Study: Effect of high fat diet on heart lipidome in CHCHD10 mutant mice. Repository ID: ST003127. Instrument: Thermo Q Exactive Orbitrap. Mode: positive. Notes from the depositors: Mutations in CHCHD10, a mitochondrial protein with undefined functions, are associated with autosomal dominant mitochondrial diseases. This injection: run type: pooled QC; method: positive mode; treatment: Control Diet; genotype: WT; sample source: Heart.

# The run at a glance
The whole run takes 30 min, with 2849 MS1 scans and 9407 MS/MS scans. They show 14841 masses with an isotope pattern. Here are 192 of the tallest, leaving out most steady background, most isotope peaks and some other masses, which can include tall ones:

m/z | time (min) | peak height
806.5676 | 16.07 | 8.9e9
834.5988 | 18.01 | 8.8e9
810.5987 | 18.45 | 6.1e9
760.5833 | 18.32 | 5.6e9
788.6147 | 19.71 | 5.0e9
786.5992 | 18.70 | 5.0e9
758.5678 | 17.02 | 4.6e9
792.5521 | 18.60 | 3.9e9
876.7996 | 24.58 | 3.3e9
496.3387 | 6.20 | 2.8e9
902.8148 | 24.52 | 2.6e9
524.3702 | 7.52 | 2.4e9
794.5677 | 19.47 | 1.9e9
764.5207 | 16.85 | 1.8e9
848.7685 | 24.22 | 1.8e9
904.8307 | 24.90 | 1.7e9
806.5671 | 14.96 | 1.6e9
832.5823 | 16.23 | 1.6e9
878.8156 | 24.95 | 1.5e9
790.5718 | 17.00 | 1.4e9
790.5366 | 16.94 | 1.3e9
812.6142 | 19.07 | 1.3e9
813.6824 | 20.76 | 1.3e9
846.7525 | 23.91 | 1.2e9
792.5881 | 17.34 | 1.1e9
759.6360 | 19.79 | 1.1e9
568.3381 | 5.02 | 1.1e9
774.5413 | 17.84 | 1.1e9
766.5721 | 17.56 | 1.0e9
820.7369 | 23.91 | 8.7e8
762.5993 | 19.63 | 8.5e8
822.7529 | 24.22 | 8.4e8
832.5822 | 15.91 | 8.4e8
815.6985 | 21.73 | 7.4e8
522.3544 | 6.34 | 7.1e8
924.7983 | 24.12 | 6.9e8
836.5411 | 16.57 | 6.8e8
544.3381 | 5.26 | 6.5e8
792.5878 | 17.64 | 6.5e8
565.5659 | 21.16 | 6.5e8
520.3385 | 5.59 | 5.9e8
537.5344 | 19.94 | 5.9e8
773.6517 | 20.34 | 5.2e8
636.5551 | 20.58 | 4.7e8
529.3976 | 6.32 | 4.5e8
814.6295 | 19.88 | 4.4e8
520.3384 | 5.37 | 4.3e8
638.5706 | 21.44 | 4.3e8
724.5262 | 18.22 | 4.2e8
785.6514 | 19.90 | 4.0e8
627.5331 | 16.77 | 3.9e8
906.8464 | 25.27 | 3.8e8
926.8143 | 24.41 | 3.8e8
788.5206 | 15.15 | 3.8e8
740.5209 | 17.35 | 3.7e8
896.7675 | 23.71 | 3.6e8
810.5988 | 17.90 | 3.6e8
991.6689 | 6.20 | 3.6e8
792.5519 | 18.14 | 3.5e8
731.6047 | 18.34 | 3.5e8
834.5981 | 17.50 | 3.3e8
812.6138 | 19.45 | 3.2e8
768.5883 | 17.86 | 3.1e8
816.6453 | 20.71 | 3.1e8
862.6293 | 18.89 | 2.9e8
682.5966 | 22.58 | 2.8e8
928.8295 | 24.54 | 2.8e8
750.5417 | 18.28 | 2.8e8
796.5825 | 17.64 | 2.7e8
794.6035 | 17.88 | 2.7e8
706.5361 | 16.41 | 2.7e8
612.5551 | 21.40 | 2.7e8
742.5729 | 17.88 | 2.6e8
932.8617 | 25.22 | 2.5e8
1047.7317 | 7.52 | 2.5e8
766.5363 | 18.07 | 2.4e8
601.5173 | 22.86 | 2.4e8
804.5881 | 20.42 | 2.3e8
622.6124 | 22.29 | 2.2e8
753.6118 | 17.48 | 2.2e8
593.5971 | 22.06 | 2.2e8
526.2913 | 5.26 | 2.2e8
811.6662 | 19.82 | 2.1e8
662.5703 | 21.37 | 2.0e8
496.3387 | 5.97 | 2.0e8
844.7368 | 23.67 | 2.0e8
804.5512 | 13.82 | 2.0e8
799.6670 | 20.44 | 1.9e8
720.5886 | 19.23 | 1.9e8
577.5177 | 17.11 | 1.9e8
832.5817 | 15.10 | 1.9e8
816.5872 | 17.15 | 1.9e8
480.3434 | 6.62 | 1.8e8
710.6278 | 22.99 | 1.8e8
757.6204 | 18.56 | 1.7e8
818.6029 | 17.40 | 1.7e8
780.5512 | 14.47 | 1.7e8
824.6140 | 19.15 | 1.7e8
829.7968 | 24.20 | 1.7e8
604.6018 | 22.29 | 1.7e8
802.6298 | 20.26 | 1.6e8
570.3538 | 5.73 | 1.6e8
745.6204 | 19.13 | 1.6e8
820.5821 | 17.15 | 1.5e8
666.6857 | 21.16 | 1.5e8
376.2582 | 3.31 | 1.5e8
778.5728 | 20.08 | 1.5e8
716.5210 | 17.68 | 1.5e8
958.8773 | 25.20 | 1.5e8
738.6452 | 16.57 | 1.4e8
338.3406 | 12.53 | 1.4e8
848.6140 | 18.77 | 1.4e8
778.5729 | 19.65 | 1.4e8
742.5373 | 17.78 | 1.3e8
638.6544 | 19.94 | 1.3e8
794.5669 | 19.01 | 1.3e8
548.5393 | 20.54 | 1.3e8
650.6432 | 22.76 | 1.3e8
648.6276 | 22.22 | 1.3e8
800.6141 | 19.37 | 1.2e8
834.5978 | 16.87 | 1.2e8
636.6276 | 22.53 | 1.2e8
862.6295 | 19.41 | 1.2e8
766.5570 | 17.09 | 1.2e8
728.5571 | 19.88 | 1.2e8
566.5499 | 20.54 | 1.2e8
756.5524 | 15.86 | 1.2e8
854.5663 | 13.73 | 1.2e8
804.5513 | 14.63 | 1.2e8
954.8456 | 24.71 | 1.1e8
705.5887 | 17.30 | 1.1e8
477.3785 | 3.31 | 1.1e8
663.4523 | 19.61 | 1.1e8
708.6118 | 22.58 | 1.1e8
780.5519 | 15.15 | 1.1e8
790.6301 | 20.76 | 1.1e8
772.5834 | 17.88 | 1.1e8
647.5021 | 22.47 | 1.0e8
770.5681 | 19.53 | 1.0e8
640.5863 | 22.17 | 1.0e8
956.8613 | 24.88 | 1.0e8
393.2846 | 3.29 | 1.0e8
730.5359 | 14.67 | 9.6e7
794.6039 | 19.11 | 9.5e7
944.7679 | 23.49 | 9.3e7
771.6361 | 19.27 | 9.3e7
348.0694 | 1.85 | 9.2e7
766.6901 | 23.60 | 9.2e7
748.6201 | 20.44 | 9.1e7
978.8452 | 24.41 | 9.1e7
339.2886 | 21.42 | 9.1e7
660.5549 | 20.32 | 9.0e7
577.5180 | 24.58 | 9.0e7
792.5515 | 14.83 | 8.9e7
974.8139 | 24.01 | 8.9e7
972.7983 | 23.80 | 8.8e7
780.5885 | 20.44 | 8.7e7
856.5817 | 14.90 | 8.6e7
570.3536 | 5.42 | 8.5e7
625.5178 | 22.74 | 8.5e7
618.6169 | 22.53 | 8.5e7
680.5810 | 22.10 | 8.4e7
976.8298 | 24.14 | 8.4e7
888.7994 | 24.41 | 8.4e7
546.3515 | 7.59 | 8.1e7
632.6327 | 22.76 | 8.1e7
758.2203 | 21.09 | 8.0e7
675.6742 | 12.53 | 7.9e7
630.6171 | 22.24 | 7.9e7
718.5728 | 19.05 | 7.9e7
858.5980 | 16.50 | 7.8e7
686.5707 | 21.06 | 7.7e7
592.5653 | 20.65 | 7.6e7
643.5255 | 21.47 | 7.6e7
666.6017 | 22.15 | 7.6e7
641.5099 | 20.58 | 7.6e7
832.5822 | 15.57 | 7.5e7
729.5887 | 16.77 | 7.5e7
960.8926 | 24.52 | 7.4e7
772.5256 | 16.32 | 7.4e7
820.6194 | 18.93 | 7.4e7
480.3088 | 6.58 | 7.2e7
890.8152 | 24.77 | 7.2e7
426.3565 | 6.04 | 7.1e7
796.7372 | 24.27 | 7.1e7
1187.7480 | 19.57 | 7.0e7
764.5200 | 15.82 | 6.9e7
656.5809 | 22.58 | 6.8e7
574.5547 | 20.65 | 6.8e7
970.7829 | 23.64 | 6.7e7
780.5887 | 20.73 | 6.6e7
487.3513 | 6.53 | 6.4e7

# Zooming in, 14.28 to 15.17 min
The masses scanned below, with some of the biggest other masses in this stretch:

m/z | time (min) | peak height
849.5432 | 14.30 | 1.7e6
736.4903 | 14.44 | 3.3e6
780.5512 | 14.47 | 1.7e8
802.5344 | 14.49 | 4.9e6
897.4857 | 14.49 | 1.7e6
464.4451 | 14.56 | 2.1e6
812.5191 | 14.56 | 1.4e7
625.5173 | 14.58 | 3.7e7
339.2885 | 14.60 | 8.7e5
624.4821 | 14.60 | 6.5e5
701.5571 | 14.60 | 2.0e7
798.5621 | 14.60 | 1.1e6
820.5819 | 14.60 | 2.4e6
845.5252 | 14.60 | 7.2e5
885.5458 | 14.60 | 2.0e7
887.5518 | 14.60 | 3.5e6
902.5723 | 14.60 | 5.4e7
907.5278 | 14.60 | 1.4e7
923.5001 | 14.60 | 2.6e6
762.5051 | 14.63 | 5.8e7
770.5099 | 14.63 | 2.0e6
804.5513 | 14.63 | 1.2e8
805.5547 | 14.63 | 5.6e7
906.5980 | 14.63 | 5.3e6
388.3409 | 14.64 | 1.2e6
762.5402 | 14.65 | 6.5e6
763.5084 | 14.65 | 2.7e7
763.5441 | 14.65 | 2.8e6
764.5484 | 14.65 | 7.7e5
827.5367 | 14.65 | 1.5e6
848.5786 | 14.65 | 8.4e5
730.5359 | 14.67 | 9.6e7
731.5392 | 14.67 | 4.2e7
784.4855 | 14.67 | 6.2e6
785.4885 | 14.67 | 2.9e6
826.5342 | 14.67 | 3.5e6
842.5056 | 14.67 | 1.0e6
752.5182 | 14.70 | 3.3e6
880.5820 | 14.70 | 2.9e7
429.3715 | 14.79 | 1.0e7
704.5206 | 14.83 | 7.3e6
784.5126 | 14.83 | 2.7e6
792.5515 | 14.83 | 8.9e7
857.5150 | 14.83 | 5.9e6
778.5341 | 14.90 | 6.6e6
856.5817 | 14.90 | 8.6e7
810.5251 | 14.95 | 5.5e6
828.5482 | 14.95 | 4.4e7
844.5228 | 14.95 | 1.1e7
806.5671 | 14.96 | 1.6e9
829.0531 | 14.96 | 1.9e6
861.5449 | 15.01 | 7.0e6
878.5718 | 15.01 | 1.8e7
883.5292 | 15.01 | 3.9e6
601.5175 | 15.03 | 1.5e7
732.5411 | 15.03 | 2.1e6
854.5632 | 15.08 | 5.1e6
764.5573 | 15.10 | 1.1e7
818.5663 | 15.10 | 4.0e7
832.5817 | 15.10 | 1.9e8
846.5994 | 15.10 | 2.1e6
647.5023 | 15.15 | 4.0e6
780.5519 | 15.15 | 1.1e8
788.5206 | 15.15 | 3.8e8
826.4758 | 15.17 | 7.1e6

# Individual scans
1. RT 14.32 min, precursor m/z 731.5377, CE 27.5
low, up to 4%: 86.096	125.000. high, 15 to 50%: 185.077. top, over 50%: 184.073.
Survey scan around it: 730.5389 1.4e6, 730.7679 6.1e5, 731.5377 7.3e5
Composition C40H77NO8P+; not identified further. Likely class: Glycerophospholipids. The selected precursor is its M+1 isotope peak.

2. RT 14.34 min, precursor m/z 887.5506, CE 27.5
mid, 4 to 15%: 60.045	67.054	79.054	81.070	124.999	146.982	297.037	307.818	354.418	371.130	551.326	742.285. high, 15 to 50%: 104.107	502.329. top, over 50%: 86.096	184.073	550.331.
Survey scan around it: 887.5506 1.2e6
Low-mass fragments fit 104.107 C5H14NO+, 86.096 C5H12N+, 81.070 C6H9+, 79.054 C6H7+, 67.054 C5H7+.

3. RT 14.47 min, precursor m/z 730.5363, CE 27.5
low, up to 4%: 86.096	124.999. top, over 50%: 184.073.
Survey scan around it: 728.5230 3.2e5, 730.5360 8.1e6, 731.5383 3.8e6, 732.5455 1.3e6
Composition C40H77NO8P+; not identified further. Likely class: Glycerophospholipids.

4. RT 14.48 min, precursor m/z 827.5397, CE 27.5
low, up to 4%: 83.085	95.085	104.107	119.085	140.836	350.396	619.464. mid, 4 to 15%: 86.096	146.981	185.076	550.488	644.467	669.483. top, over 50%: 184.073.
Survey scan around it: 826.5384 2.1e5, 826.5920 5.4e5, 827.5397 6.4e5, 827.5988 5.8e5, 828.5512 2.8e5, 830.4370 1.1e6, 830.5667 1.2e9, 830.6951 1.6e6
Tentative composition C46H78NNaO8P+. The selected precursor is its M+1 isotope peak.

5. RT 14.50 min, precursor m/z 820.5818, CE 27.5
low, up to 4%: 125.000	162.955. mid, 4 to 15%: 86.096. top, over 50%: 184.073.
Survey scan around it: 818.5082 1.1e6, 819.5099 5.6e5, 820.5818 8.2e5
C47H83NO8P+; most likely C47H82NO8P as [M+H]+. No structure assigned. Likely class: Glycerophospholipids.
Fragment ions: m/z 86.096 C5H12N+

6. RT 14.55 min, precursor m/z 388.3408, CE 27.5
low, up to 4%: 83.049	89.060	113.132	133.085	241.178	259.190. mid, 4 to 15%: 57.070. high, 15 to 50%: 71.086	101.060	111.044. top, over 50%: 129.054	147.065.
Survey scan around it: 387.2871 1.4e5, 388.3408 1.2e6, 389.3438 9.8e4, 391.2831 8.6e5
Composition C22H46NO4+; not identified further. Likely class: Fatty Acyls.
Fragment ions: m/z 147.065 C6H11O4+; m/z 129.054 C6H9O3+; m/z 111.044 C6H7O2+; m/z 101.060 C5H9O2+; m/z 71.086 C5H11+; m/z 57.070 C4H9+

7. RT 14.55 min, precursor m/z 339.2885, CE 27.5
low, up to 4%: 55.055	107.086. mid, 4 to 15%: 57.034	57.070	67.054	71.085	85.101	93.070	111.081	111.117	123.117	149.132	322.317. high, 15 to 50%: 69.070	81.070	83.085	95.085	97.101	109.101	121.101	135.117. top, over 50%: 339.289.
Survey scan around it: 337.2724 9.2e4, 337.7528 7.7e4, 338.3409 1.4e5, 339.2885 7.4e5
Composition C21H39O3+; not identified further. Likely class: Glycerolipids. Possibly formed in the source.
Fragment ions: m/z 339.289 precursor; m/z 149.132 C11H17+; m/z 135.117 C10H15+; m/z 123.117 C9H15+; m/z 121.101 C9H13+; m/z 111.117 C8H15+; m/z 111.081 C7H11O+; m/z 109.101 C8H13+; m/z 107.086 C8H11+; m/z 97.101 C7H13+; m/z 95.085 C7H11+; m/z 93.070 C7H9+; m/z 85.101 C6H13+; m/z 83.085 C6H11+; m/z 81.070 C6H9+; m/z 71.085 C5H11+; m/z 69.070 C5H9+; m/z 67.054 C5H7+; m/z 57.070 C4H9+; m/z 57.034 C3H5O+; m/z 55.055 C4H7+

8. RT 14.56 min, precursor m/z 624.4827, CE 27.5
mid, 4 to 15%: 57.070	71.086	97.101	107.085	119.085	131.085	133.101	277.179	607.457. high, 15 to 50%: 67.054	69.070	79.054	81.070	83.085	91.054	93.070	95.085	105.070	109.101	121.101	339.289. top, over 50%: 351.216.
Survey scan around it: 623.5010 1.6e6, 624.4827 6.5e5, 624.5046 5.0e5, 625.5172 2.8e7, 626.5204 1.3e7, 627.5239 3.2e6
Tentative composition C36H66NO7+.
Fragment ions: m/z 607.457 C36H63O7+ loss of NH3; m/z 351.216 C20H31O5+; m/z 339.289 C21H39O3+; m/z 277.179 C17H25O3+; m/z 133.101 C10H13+; m/z 131.085 C10H11+; m/z 121.101 C9H13+; m/z 119.085 C9H11+; m/z 109.101 C8H13+; m/z 107.085 C8H11+; m/z 105.070 C8H9+; m/z 97.101 C7H13+; m/z 95.085 C7H11+; m/z 93.070 C7H9+; m/z 91.054 C7H7+; m/z 83.085 C6H11+; m/z 81.070 C6H9+; m/z 79.054 C6H7+; m/z 71.086 C5H11+; m/z 69.070 C5H9+; m/z 67.054 C5H7+; m/z 57.070 C4H9+

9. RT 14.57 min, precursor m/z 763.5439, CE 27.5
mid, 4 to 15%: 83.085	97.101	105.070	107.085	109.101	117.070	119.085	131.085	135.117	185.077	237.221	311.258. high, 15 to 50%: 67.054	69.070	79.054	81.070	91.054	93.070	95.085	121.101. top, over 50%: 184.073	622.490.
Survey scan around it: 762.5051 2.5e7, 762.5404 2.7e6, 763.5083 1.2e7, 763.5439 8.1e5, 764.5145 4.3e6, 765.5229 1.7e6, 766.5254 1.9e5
Low-mass fragments fit 135.117 C10H15+, 131.085 C10H11+, 121.101 C9H13+, 119.085 C9H11+, 117.070 C9H9+, 109.101 C8H13+, 107.085 C8H11+, 105.070 C8H9+, 97.101 C7H13+, 95.085 C7H11+, 93.070 C7H9+, 91.054 C7H7+, 83.085 C6H11+, 81.070 C6H9+, 79.054 C6H7+, 69.070 C5H9+, 67.054 C5H7+. The spectrum may be mixed.

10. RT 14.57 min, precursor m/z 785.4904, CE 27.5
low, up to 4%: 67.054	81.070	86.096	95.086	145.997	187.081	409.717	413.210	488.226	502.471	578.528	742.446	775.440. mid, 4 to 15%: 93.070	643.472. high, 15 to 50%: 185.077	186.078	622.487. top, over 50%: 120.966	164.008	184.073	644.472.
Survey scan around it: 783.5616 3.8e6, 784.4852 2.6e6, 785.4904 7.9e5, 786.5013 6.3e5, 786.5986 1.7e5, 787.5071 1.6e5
Precursor loses C2H8NO4P to 644.472. Low-mass fragments fit 93.070 C7H9+.

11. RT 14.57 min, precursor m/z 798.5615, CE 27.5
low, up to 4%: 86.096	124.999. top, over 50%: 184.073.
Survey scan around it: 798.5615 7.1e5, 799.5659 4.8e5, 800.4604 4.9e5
Lipid PC 36:4;O (C44H80NO9P, [M+H]+); chains and positions are not fixed.

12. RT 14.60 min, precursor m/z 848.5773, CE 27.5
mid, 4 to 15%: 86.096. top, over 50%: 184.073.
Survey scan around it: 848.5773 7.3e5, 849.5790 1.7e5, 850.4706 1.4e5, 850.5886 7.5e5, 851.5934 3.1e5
Tentative composition C46H84NNaO9P+. This ion alone may not settle the call.
Fragment ions: m/z 86.096 C5H12N+

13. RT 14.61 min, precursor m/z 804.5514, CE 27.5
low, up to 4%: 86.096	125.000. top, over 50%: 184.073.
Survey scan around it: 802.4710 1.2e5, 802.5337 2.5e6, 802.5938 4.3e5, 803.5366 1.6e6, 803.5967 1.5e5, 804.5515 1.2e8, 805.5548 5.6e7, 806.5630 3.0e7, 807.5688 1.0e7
Lipid PC 38:7 (C46H78NO8P, [M+H]+); chains and positions are not fixed.

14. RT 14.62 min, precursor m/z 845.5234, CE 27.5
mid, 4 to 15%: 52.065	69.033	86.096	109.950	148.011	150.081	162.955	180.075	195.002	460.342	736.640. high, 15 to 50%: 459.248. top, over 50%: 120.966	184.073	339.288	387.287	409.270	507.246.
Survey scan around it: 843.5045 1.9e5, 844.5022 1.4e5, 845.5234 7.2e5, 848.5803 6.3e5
Low-mass fragments fit 86.096 C5H12N+, 69.033 C4H5O+.

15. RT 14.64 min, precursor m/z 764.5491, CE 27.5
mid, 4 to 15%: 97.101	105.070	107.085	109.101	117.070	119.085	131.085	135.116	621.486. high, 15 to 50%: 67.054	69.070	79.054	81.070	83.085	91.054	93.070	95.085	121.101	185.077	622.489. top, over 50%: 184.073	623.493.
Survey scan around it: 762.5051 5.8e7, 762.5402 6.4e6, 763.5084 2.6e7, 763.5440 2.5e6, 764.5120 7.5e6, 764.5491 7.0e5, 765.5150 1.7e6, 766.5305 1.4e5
Low-mass fragments fit 135.116 C10H15+, 131.085 C10H11+, 121.101 C9H13+, 119.085 C9H11+, 117.070 C9H9+, 109.101 C8H13+, 107.085 C8H11+, 105.070 C8H9+, 97.101 C7H13+, 95.085 C7H11+, 93.070 C7H9+, 91.054 C7H7+, 83.085 C6H11+, 81.070 C6H9+, 79.054 C6H7+, 69.070 C5H9+, 67.054 C5H7+. The spectrum may be mixed.

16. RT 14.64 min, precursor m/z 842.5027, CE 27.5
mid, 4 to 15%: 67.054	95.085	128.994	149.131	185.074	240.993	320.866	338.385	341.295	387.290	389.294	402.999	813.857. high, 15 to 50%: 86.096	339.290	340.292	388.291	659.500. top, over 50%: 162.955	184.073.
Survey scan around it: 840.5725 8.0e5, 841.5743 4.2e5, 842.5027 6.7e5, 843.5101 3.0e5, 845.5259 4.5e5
Appears at about the same time as scan 13, and the two masses fit one molecule, C46H78NO8P, as [M+H]+ there and [M+K]+ here. Without that clue: Low-mass fragments fit 95.085 C7H11+, 86.096 C5H12N+.

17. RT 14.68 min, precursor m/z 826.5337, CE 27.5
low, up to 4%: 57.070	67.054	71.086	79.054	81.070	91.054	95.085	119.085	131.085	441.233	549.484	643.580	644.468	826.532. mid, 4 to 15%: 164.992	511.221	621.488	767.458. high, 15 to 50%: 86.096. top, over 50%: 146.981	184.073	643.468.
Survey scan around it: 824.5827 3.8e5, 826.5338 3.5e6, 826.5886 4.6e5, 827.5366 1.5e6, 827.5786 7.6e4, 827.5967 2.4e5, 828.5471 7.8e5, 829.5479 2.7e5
Comes out with scan 13, and together they fit one molecule, C46H78NO8P, as [M+H]+ there and [M+Na]+ here. That would make the ion C46H78NNaO8P+.
Fragment ions: m/z 826.532 precursor; m/z 621.488 C41H65O4+; m/z 511.221 C27H37NaO6P+; m/z 164.992 C2H7NaO5P+; m/z 146.981 C2H5NaO4P+; m/z 86.096 C5H12N+

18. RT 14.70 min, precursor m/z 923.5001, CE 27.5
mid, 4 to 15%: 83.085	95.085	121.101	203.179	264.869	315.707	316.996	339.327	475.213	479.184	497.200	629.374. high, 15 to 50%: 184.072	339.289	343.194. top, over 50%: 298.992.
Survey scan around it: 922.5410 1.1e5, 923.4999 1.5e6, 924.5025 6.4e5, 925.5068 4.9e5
Low-mass fragments fit 121.101 C9H13+, 95.085 C7H11+, 83.085 C6H11+.

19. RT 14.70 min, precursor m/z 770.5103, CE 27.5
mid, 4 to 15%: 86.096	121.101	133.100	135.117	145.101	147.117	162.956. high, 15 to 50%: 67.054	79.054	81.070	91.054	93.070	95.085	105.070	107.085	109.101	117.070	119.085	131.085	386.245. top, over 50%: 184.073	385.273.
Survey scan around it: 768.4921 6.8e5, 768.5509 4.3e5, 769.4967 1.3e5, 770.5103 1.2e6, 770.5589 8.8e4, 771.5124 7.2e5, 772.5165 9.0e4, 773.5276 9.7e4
Tentative composition C45H73NO7P+. Likely class: Glycerophospholipids.
Fragment ions: m/z 386.245 C20H37NO4P+; m/z 385.273 C25H37O3+; m/z 147.117 C11H15+; m/z 145.101 C11H13+; m/z 135.117 C10H15+; m/z 133.100 C10H13+; m/z 131.085 C10H11+; m/z 121.101 C9H13+; m/z 119.085 C9H11+; m/z 117.070 C9H9+; m/z 109.101 C8H13+; m/z 107.085 C8H11+; m/z 105.070 C8H9+; m/z 95.085 C7H11+; m/z 93.070 C7H9+; m/z 91.054 C7H7+; m/z 86.096 C5H12N+; m/z 81.070 C6H9+; m/z 79.054 C6H7+; m/z 67.054 C5H7+

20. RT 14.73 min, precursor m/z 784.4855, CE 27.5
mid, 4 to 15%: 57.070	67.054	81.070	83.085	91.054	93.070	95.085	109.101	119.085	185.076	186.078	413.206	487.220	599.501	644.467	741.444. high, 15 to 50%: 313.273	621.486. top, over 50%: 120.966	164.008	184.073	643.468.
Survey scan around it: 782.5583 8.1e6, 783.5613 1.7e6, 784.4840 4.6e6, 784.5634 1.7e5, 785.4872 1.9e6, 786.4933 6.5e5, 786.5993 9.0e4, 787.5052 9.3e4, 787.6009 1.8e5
Tentative composition C43H72NNaO8P+. Likely class: Glycerophospholipids.
Fragment ions: m/z 741.444 C41H67NaO8P+ loss of C2H5N; m/z 644.467 C42H62NO4+; m/z 643.468 C41H64NaO4+; m/z 487.220 C25H37NaO6P+; m/z 413.206 C19H35NaO6P+; m/z 313.273 C19H37O3+; m/z 164.008 C2H8NNaO4P+; m/z 119.085 C9H11+; m/z 109.101 C8H13+; m/z 95.085 C7H11+; m/z 93.070 C7H9+; m/z 91.054 C7H7+; m/z 83.085 C6H11+; m/z 81.070 C6H9+; m/z 67.054 C5H7+; m/z 57.070 C4H9+

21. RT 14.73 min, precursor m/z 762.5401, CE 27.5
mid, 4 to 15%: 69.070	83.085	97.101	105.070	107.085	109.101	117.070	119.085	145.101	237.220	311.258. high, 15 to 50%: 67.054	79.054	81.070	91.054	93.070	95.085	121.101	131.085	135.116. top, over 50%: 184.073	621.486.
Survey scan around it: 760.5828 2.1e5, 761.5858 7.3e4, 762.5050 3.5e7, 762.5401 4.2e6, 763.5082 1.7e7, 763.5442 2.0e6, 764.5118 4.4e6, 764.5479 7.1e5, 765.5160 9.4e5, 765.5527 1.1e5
Low-mass fragments fit 145.101 C11H13+, 135.116 C10H15+, 131.085 C10H11+, 121.101 C9H13+, 119.085 C9H11+, 117.070 C9H9+, 109.101 C8H13+, 107.085 C8H11+, 105.070 C8H9+, 97.101 C7H13+, 95.085 C7H11+, 93.070 C7H9+, 91.054 C7H7+, 83.085 C6H11+, 81.070 C6H9+, 79.054 C6H7+, 69.070 C5H9+, 67.054 C5H7+. The spectrum may be mixed.

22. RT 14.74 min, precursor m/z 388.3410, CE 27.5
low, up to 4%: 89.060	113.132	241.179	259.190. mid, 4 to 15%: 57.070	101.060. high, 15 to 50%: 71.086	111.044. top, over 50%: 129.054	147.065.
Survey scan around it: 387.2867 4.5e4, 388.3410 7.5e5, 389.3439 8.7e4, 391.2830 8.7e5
Composition C22H46NO4+; not identified further. Likely class: Fatty Acyls.
Fragment ions: m/z 147.065 C6H11O4+; m/z 129.054 C6H9O3+; m/z 111.044 C6H7O2+; m/z 101.060 C5H9O2+; m/z 71.086 C5H11+; m/z 57.070 C4H9+

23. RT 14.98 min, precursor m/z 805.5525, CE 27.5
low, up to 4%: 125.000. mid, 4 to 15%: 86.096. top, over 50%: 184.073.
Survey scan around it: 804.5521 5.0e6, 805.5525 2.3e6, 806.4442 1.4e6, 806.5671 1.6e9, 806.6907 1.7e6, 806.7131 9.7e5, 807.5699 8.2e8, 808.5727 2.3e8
Lipid PC 38:7 (C46H78NO8P, [M+H]+); chains and positions are not fixed. The selected precursor is its M+1 isotope peak.

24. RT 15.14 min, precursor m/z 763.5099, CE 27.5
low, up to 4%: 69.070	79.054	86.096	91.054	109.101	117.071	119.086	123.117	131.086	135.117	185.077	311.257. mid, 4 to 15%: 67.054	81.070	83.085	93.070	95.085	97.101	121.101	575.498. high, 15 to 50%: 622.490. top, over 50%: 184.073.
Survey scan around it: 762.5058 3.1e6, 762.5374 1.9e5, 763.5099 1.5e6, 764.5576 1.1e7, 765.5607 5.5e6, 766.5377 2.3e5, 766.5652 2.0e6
Tentative composition C43H73NO8P+. The selected precursor is its M+1 isotope peak.

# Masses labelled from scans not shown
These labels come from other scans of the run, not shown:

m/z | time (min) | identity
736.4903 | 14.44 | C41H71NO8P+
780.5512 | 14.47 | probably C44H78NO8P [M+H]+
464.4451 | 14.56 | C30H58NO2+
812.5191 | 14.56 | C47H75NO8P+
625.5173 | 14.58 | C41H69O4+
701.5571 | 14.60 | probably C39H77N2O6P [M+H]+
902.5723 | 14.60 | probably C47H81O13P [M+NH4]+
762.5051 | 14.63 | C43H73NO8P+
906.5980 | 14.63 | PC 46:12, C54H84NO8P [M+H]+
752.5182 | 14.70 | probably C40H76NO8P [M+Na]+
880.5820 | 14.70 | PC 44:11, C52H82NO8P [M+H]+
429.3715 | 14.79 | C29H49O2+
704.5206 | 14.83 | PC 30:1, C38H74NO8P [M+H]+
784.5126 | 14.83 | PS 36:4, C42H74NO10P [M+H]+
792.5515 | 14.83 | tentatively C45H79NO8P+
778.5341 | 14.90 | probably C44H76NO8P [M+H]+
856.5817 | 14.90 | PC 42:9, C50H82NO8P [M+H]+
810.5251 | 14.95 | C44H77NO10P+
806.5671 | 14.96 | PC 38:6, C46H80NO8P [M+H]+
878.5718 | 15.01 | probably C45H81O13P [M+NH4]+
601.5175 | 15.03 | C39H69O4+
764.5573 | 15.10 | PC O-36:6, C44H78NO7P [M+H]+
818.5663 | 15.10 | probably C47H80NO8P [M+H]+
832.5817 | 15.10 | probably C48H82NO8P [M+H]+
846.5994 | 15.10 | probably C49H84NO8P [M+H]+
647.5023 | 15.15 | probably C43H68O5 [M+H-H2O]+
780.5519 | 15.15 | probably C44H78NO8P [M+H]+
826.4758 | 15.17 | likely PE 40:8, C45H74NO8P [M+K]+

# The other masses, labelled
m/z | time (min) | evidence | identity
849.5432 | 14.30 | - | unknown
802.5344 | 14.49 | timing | probably [M+Na]+ of the molecule that gives 780.5512 (C44H78NO8P)
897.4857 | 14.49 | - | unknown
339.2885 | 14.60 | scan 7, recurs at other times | C21H39O3+ (perhaps background, or a peak's tail)
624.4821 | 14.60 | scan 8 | tentatively C36H66NO7+
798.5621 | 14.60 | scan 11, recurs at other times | PC 36:4;O, C44H80NO9P [M+H]+ (perhaps background, or a peak's tail)
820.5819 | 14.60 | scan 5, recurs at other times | probably C47H82NO8P [M+H]+ (perhaps background, or a peak's tail)
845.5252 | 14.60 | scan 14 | unknown
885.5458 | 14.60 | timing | probably [M+H]+ of the molecule that gives 902.5723 (C47H81O13P)
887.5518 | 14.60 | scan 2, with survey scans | probably an isotope peak of 885.5458
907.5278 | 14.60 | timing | probably [M+Na]+ of the molecule that gives 902.5723 (C47H81O13P)
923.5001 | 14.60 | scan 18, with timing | probably [M+K]+ of the molecule that gives 902.5723 (C47H81O13P)
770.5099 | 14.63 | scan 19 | tentatively C45H73NO7P+
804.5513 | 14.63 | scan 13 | PC 38:7, C46H78NO8P [M+H]+
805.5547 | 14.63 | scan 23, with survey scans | probably an isotope peak of 804.5513
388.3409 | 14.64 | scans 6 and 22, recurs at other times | C22H46NO4+ (perhaps background, or a peak's tail)
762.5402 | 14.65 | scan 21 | unknown
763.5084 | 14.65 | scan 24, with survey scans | probably an isotope peak of 762.5051
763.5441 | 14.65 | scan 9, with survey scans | probably an isotope peak of 762.5402
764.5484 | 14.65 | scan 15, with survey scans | probably an isotope peak of 762.5402
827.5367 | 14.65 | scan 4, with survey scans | probably an isotope peak of 826.5342
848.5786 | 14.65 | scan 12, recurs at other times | tentatively C46H84NNaO9P+ (perhaps background, or a peak's tail)
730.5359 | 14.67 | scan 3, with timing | probably [M+H]+ of the molecule that gives 752.5182 (C40H76NO8P)
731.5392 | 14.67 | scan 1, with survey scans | probably an isotope peak of 730.5359
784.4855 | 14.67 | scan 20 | tentatively C43H72NNaO8P+
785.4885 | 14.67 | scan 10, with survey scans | probably an isotope peak of 784.4855
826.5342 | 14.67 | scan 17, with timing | probably [M+Na]+ of the molecule that gives 804.5513 (PC 38:7)
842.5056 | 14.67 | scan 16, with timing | probably [M+K]+ of the molecule that gives 804.5513 (PC 38:7)
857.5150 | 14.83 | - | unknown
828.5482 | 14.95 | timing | probably [M+Na]+ of the molecule that gives 806.5671 (PC 38:6)
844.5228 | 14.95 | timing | probably [M+K]+ of the molecule that gives 806.5671 (PC 38:6)
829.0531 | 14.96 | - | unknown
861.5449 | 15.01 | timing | probably [M+H]+ of the molecule that gives 878.5718 (C45H81O13P)
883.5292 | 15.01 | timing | probably [M+Na]+ of the molecule that gives 878.5718 (C45H81O13P)
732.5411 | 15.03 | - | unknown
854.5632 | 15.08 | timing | probably [M+Na]+ of the molecule that gives 832.5817 (C48H82NO8P)
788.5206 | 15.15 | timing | probably [M+H]+ of the molecule that gives 826.4758 (likely PE 40:8)

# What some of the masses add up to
- At 14.47 min, 2 masses probably come from one molecule, C44H78NO8P: 780.5512 [M+H]+ and 802.5344 [M+Na]+.
- At 14.60 min, 4 masses probably come from one molecule, C47H81O13P: 902.5723 [M+NH4]+, 885.5458 [M+H]+, 907.5278 [M+Na]+ and 923.5001 [M+K]+.
- At 14.63 min, 3 masses probably come from one molecule, PC 38:7 (C46H78NO8P): 804.5513 [M+H]+, 826.5342 [M+Na]+ and 842.5056 [M+K]+.
- At 14.70 min, 2 masses probably come from one molecule, C40H76NO8P: 752.5182 [M+Na]+ and 730.5359 [M+H]+.
- At 14.96 min, 3 masses probably come from one molecule, PC 38:6 (C46H80NO8P): 806.5671 [M+H]+, 828.5482 [M+Na]+ and 844.5228 [M+K]+.
- At 15.01 min, 3 masses probably come from one molecule, C45H81O13P: 878.5718 [M+NH4]+, 861.5449 [M+H]+ and 883.5292 [M+Na]+.
- At 15.10 min, 2 masses probably come from one molecule, C48H82NO8P: 832.5817 [M+H]+ and 854.5632 [M+Na]+.
- At 15.17 min, 2 masses probably come from one molecule, likely PE 40:8 (C45H74NO8P): 826.4758 [M+K]+ and 788.5206 [M+H]+.